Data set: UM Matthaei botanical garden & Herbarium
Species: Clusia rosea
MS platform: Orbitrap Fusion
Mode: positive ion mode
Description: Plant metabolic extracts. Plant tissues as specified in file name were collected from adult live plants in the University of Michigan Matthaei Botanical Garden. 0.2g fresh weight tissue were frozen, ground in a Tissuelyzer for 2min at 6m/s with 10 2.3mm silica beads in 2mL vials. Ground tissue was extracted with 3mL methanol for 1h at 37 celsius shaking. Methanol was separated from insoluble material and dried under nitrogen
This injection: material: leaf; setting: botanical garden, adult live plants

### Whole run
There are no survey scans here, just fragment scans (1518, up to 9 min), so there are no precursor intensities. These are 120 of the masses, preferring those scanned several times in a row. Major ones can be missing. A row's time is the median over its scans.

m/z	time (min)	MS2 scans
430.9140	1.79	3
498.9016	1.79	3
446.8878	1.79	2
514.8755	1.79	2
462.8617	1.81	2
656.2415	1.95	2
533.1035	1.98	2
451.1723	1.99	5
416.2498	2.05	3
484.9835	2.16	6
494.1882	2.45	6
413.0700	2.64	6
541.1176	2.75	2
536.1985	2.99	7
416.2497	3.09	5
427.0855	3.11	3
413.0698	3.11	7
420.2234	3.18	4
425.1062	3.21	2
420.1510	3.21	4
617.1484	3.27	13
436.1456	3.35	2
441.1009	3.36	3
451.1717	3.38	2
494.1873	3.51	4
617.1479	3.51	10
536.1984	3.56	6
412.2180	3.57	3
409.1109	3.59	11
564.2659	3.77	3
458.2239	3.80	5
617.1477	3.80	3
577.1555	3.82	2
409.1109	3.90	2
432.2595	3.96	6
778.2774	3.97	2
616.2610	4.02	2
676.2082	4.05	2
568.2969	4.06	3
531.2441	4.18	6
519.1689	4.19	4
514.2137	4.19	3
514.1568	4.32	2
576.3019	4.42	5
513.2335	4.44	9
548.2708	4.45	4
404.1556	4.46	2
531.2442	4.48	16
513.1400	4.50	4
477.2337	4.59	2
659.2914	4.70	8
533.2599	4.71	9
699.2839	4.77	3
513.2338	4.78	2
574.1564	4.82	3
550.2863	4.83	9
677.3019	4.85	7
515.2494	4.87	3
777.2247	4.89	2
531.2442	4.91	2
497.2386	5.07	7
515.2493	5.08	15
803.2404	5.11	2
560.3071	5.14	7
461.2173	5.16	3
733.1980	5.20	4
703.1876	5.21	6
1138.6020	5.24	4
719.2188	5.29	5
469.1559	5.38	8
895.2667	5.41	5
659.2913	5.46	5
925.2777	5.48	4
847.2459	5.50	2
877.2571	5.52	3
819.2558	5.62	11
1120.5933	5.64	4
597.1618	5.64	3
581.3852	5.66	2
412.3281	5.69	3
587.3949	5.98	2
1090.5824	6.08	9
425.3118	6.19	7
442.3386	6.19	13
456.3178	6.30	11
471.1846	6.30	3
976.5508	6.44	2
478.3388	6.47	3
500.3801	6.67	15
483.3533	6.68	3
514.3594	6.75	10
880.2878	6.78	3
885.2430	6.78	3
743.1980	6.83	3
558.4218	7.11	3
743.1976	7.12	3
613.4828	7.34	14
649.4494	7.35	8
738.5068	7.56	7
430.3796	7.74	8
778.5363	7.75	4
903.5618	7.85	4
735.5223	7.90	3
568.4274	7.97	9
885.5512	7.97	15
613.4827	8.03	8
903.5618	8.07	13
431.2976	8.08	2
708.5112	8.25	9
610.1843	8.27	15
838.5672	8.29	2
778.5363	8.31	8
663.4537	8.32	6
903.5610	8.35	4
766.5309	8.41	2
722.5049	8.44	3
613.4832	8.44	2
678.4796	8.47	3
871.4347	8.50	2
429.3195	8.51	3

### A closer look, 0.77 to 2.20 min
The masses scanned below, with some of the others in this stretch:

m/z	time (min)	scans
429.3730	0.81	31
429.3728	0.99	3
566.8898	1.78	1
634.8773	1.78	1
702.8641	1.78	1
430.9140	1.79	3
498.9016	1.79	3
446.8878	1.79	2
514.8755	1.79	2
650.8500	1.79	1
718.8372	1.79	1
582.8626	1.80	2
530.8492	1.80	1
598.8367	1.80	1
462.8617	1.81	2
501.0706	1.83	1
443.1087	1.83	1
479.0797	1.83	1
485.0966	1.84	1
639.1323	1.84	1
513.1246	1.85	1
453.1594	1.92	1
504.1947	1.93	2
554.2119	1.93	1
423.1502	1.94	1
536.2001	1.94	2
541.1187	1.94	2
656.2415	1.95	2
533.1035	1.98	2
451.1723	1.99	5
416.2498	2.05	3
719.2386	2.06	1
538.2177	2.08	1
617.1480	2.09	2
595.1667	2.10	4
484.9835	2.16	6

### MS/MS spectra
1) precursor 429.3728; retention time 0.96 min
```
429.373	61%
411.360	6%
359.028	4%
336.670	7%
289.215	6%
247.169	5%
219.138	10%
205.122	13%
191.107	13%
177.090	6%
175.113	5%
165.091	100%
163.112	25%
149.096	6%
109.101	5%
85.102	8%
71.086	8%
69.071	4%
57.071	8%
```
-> Composition C29H49O2+; not identified further. Likely class: Prenol lipids.
Assigned peaks:
- m/z 57.071 C4H9+
- m/z 69.071 C5H9+
- m/z 71.086 C5H11+
- m/z 85.102 C6H13+
- m/z 109.101 C8H13+
- m/z 149.096 C10H13O+
- m/z 163.112 C11H15O+
- m/z 165.091 C10H13O2+
- m/z 175.113 C12H15O+
- m/z 177.090 C11H13O2+
- m/z 191.107 C12H15O2+
- m/z 205.122 C13H17O2+
- m/z 219.138 C14H19O2+
- m/z 247.169 C16H23O2+
- m/z 289.215 C19H29O2+
- m/z 429.373 C29H49O2+ (precursor)

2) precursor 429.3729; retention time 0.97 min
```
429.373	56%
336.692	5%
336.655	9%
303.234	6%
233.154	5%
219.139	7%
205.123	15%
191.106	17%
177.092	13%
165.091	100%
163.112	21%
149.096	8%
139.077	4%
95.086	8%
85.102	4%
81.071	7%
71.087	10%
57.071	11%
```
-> Composition C29H49O2+; not identified further. Likely class: Prenol lipids.
Chance of each structure:
- Cc1c(C)c2c(c(C)c1O)C=CC(C)(CCCC(C)CCCC(C)CCCC(C)C)O2 as [M+H]+, p=12%
- Tocopherylquinone, CC1=C(C)C(=O)C(CCC(C)(O)CCCC(C)CCCC(C)CCCC(C)C)=C(C)C1=O as [M+H-H2O]+, p=9%
- Cc1c(C)c2c(c(C)c1O)CCC(C)(CCCC(C)CCCC(C)CCCC(C)(C)O)O2 as [M+H-H2O]+, p=4%
- 13-hydroxy-alpha-tocopherol, Cc1c(C)c2c(c(C)c1O)CCC(C)(CCCC(C)CCCC(C)CCCC(C)CO)O2 as [M+H-H2O]+, p=3%
- not listed, p=72%
Assigned peaks:
- m/z 57.071 C4H9+
- m/z 71.087 C5H11+
- m/z 81.071 C6H9+
- m/z 85.102 C6H13+
- m/z 95.086 C7H11+
- m/z 149.096 C10H13O+
- m/z 163.112 C11H15O+
- m/z 165.091 C10H13O2+
- m/z 177.092 C11H13O2+
- m/z 191.106 C12H15O2+
- m/z 205.123 C13H17O2+
- m/z 219.139 C14H19O2+
- m/z 233.154 C15H21O2+
- m/z 429.373 C29H49O2+ (precursor)

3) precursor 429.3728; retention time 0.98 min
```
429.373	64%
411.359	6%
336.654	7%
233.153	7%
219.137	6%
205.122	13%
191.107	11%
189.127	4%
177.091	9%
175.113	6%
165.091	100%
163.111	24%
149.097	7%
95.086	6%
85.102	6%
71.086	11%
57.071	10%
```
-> Composition C29H49O2+; not identified further.
Assigned peaks:
- m/z 57.071 C4H9+
- m/z 71.086 C5H11+
- m/z 85.102 C6H13+
- m/z 95.086 C7H11+
- m/z 149.097 C10H13O+
- m/z 163.111 C11H15O+
- m/z 165.091 C10H13O2+
- m/z 177.091 C11H13O2+
- m/z 189.127 C13H17O+
- m/z 191.107 C12H15O2+
- m/z 205.122 C13H17O2+
- m/z 219.137 C14H19O2+
- m/z 233.153 C15H21O2+
- m/z 429.373 C29H49O2+ (precursor)

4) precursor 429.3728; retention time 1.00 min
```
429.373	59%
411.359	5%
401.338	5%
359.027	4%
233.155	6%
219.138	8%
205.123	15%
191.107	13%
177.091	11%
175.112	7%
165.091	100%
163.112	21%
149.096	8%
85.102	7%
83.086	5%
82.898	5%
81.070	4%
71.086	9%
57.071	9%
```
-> Composition C29H49O2+; not identified further. Likely class: Prenol lipids.
Assigned peaks:
- m/z 57.071 C4H9+
- m/z 71.086 C5H11+
- m/z 81.070 C6H9+
- m/z 83.086 C6H11+
- m/z 85.102 C6H13+
- m/z 149.096 C10H13O+
- m/z 163.112 C11H15O+
- m/z 165.091 C10H13O2+
- m/z 175.112 C12H15O+
- m/z 177.091 C11H13O2+
- m/z 191.107 C12H15O2+
- m/z 205.123 C13H17O2+
- m/z 219.138 C14H19O2+
- m/z 233.155 C15H21O2+
- m/z 429.373 C29H49O2+ (precursor)

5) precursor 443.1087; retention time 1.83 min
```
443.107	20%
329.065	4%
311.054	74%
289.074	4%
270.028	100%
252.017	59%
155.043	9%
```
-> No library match. Formula candidates: C21H19N2O9+, score 0.63. If right, neutral C21H18N2O9, [M+H]+. Assuming C21H19N2O9+: assigned product ions: 329.065 C17H13O7+, 311.054 C17H11O6+.

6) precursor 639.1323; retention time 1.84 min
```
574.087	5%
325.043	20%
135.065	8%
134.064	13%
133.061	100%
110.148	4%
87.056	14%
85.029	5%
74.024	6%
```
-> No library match. Formula candidates: C25H23ClF3N8O7+, score 0.50; C34H17F2N8O4+, score 0.50. If right, neutral C25H22ClF3N8O7, [M+H]+. Assuming C25H23ClF3N8O7+: fragment formulas: 574.087 C24H16ClF3N7O5+, 133.061 C4H9N2O3+, 87.056 C3H7N2O+, 85.029 C4H5O2+, 74.024 C2H4NO2+.

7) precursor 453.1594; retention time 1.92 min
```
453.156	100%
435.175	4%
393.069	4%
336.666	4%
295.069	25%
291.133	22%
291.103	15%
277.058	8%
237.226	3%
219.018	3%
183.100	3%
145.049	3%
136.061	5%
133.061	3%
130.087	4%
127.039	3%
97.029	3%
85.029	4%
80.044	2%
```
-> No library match. No formula scored well. By mass alone: 130.087 C6H12NO2+, 97.029 C5H5O2+, 85.029 C4H5O2+.

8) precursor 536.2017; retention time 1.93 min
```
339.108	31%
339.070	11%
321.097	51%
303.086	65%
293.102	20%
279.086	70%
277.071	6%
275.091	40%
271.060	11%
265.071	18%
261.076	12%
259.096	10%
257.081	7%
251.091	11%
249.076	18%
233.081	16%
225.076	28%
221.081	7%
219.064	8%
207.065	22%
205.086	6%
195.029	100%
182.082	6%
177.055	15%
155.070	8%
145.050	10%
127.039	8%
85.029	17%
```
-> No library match. No formula scored well. By mass alone: 155.070 C8H11O3+, 145.050 C6H9O4+, 85.029 C4H5O2+.

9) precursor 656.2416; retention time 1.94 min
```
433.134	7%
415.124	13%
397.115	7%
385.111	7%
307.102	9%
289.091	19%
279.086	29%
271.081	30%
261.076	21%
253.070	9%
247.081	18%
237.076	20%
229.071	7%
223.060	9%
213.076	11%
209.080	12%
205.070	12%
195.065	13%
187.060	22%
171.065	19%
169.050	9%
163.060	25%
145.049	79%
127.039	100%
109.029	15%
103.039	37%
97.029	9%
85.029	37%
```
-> Ion C26H42NO18+, likely [M+NH4]+ of C26H38O18; structure open.
Assigned peaks:
- m/z 85.029 C4H5O2+
- m/z 97.029 C5H5O2+
- m/z 103.039 C4H7O3+
- m/z 109.029 C6H5O2+
- m/z 145.049 C6H9O4+
- m/z 163.060 C6H11O5+
- m/z 169.050 C8H9O4+
- m/z 171.065 C8H11O4+
- m/z 187.060 C8H11O5+
- m/z 195.065 C10H11O4+
- m/z 205.070 C8H13O6+
- m/z 209.080 C11H13O4+
- m/z 213.076 C10H13O5+
- m/z 223.060 C11H11O5+
- m/z 229.071 C10H13O6+
- m/z 237.076 C12H13O5+
- m/z 247.081 C10H15O7+
- m/z 253.070 C12H13O6+
- m/z 261.076 C14H13O5+
- m/z 271.081 C12H15O7+
- m/z 279.086 C14H15O6+
- m/z 289.091 C12H17O8+
- m/z 307.102 C12H19O9+
- m/z 415.124 C18H23O11+
- m/z 433.134 C18H25O12+

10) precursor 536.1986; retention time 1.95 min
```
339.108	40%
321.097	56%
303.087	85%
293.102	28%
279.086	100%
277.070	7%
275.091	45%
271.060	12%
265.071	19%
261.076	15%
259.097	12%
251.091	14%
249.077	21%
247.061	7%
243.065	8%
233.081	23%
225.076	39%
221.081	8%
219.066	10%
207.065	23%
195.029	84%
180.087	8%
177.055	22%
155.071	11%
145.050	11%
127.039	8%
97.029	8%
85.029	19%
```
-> Ion C22H34NO14+, likely [M+NH4]+ of C22H30O14; structure open.
Assigned peaks:
- m/z 85.029 C4H5O2+
- m/z 97.029 C5H5O2+
- m/z 145.050 C6H9O4+
- m/z 155.071 C8H11O3+
- m/z 177.055 C10H9O3+
- m/z 180.087 C6H14NO5+
- m/z 195.029 C9H7O5+
- m/z 207.065 C11H11O4+
- m/z 219.066 C12H11O4+
- m/z 221.081 C12H13O4+
- m/z 225.076 C11H13O5+
- m/z 233.081 C13H13O4+
- m/z 243.065 C14H11O4+
- m/z 247.061 C13H11O5+
- m/z 249.077 C13H13O5+
- m/z 251.091 C13H15O5+
- m/z 259.097 C15H15O4+
- m/z 261.076 C14H13O5+
- m/z 265.071 C13H13O6+
- m/z 271.060 C15H11O5+
- m/z 275.091 C15H15O5+
- m/z 277.070 C14H13O6+
- m/z 279.086 C14H15O6+
- m/z 293.102 C15H17O6+
- m/z 339.108 C16H19O8+

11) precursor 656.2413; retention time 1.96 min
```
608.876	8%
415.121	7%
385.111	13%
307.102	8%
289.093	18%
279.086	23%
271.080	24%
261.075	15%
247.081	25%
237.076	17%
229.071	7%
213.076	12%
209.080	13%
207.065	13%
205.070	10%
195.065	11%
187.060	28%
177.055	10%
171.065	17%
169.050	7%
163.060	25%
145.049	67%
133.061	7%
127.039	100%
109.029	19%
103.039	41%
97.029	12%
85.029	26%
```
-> Ion C26H42NO18+, likely [M+NH4]+ of C26H38O18; structure open.
Assigned peaks:
- m/z 85.029 C4H5O2+
- m/z 97.029 C5H5O2+
- m/z 103.039 C4H7O3+
- m/z 109.029 C6H5O2+
- m/z 145.049 C6H9O4+
- m/z 163.060 C6H11O5+
- m/z 169.050 C8H9O4+
- m/z 171.065 C8H11O4+
- m/z 177.055 C10H9O3+
- m/z 187.060 C8H11O5+
- m/z 195.065 C10H11O4+
- m/z 205.070 C8H13O6+
- m/z 207.065 C11H11O4+
- m/z 209.080 C11H13O4+
- m/z 213.076 C10H13O5+
- m/z 229.071 C10H13O6+
- m/z 237.076 C12H13O5+
- m/z 247.081 C10H15O7+
- m/z 261.075 C14H13O5+
- m/z 271.080 C12H15O7+
- m/z 279.086 C14H15O6+
- m/z 289.093 C12H17O8+
- m/z 307.102 C12H19O9+

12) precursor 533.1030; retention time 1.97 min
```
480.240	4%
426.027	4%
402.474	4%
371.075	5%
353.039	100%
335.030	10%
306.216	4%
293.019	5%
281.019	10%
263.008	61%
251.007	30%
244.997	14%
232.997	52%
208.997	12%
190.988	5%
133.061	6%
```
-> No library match. No formula scored well. Neutral losses: C6H12O6 to 353.039, C12H20O10 to 208.997.

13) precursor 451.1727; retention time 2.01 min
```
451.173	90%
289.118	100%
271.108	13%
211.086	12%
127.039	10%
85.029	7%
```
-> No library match. Formula candidates: C22H31N2O4S2+, score 0.33; C21H27N2O9+, score 0.21. Neutral losses: C6H12O6 to 271.108. By mass alone: 85.029 C4H5O2+.

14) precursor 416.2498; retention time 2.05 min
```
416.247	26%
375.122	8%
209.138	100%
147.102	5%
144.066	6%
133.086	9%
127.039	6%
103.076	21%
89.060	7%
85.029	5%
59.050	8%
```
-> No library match. Formula candidates: C17H38NO10+, score 0.55. If right, neutral C17H34O10, [M+NH4]+. Assuming C17H38NO10+: fragment formulas: 209.138 C9H21O5+, 147.102 C7H15O3+, 133.086 C6H13O3+, 103.076 C5H11O2+, 89.060 C4H9O2+, 85.029 C4H5O2+, 59.050 C3H7O+.

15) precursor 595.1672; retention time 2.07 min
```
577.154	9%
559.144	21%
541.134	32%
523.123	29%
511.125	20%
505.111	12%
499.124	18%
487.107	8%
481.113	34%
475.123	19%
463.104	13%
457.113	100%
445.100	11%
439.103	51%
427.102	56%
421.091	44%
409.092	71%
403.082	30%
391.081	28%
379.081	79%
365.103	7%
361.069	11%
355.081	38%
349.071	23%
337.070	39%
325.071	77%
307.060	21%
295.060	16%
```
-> [M+H]+, C27H30O15, O=c1cc(-c2ccc(O)cc2)oc2c(C3OC(CO)C(O)C(O)C3O)c(O)c(C3OC(CO)C(O)C(O)C3O)c(O)c12, Vicenin 2 [level 2]. (Flavonoids).
Assigned peaks:
- m/z 295.060 C17H11O5+
- m/z 307.060 C18H11O5+
- m/z 325.071 C18H13O6+
- m/z 337.070 C19H13O6+
- m/z 355.081 C19H15O7+
- m/z 365.103 C21H17O6+
- m/z 427.102 C22H19O9+
- m/z 457.113 C23H21O10+
- m/z 463.104 C25H19O9+
- m/z 481.113 C25H21O10+
- m/z 487.107 C20H23O14+
- m/z 499.124 C25H23O11+
- m/z 505.111 C27H21O10+
- m/z 511.125 C26H23O11+
- m/z 523.123 C27H23O11+
- m/z 541.134 C27H25O12+
- m/z 559.144 C27H27O13+

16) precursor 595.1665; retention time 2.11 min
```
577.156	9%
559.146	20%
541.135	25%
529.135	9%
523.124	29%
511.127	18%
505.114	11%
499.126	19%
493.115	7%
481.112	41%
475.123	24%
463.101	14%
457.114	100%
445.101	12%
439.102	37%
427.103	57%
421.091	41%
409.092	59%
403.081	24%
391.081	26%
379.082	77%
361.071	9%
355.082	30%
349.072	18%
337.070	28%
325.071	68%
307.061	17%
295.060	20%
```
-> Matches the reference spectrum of Vicenin 2. Formula C27H30O15, ion [M+H]+, structure O=c1cc(-c2ccc(O)cc2)oc2c(C3OC(CO)C(O)C(O)C3O)c(O)c(C3OC(CO)C(O)C(O)C3O)c(O)c12. Compound class: Phenylpropanoids and polyketides > Flavonoids.
Assigned peaks:
- m/z 295.060 C17H11O5+
- m/z 307.061 C18H11O5+
- m/z 325.071 C18H13O6+
- m/z 337.070 C19H13O6+
- m/z 355.082 C19H15O7+
- m/z 427.103 C22H19O9+
- m/z 457.114 C23H21O10+
- m/z 463.101 C25H19O9+
- m/z 481.112 C25H21O10+
- m/z 493.115 C26H21O10+
- m/z 505.114 C27H21O10+
- m/z 523.124 C27H23O11+
- m/z 541.135 C27H25O12+
- m/z 559.146 C27H27O13+

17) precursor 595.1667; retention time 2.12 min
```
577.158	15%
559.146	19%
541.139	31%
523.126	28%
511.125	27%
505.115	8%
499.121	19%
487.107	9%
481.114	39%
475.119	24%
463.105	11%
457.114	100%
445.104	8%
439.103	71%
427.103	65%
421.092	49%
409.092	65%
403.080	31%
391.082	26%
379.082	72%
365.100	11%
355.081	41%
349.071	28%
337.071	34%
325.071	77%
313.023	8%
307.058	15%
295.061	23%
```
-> Neutral formula C27H30O15 ([M+H]+); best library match Vicenin 2, SMILES O=c1cc(-c2ccc(O)cc2)oc2c(C3OC(CO)C(O)C(O)C3O)c(O)c(C3OC(CO)C(O)C(O)C3O)c(O)c12. Could also be 5,7-dihydroxy-3-(4-hydroxyphenyl)-6,8-bis[3,4,5-trihydroxy-6-(hydroxymethyl)oxan-2-yl]chromen-4-one (O=c1c(-c2ccc(O)cc2)coc2c(C3OC(CO)C(O)C(O)C3O)c(O)c(C3OC(CO)C(O)C(O)C3O)c(O)c12). Belongs to Flavonoids.
Assigned peaks:
- m/z 295.061 C17H11O5+
- m/z 325.071 C18H13O6+
- m/z 337.071 C19H13O6+
- m/z 355.081 C19H15O7+
- m/z 427.103 C22H19O9+
- m/z 457.114 C23H21O10+
- m/z 463.105 C25H19O9+
- m/z 481.114 C25H21O10+
- m/z 487.107 C20H23O14+
- m/z 505.115 C27H21O10+
- m/z 511.125 C26H23O11+
- m/z 523.126 C27H23O11+
- m/z 559.146 C27H27O13+

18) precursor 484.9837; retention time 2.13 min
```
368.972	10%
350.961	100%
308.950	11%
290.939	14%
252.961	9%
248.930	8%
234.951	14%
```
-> Reads as inorganic or metal-containing ion.

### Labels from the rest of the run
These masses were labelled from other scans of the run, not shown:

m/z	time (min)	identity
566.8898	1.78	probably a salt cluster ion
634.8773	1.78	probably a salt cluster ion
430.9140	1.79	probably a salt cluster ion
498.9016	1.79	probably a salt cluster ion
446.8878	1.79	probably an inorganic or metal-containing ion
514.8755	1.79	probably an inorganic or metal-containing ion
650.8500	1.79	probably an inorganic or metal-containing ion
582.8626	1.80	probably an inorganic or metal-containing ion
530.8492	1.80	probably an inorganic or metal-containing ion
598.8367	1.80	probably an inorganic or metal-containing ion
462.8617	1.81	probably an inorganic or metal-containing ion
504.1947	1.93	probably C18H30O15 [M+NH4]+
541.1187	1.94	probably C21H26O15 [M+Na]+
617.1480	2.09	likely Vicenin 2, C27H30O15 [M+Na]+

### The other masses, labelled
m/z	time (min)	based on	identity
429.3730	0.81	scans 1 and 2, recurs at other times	C29H49O2+ (perhaps background, or a peak's tail)
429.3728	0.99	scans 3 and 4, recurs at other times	C29H49O2+ (perhaps background, or a peak's tail)
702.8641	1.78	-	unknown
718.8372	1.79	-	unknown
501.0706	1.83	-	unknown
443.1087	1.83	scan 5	unknown
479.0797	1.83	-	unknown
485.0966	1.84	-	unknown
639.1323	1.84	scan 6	unknown
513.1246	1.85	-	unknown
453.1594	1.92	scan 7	unknown
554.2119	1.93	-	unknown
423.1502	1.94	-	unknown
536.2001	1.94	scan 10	probably C22H30O14 [M+NH4]+
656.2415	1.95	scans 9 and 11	probably C26H38O18 [M+NH4]+
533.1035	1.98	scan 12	unknown
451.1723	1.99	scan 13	unknown
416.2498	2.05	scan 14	unknown
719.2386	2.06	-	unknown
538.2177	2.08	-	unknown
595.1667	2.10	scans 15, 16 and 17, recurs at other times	putatively Vicenin 2, C27H30O15 [M+H]+ (perhaps background, or a peak's tail)
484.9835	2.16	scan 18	probably an inorganic or metal-containing ion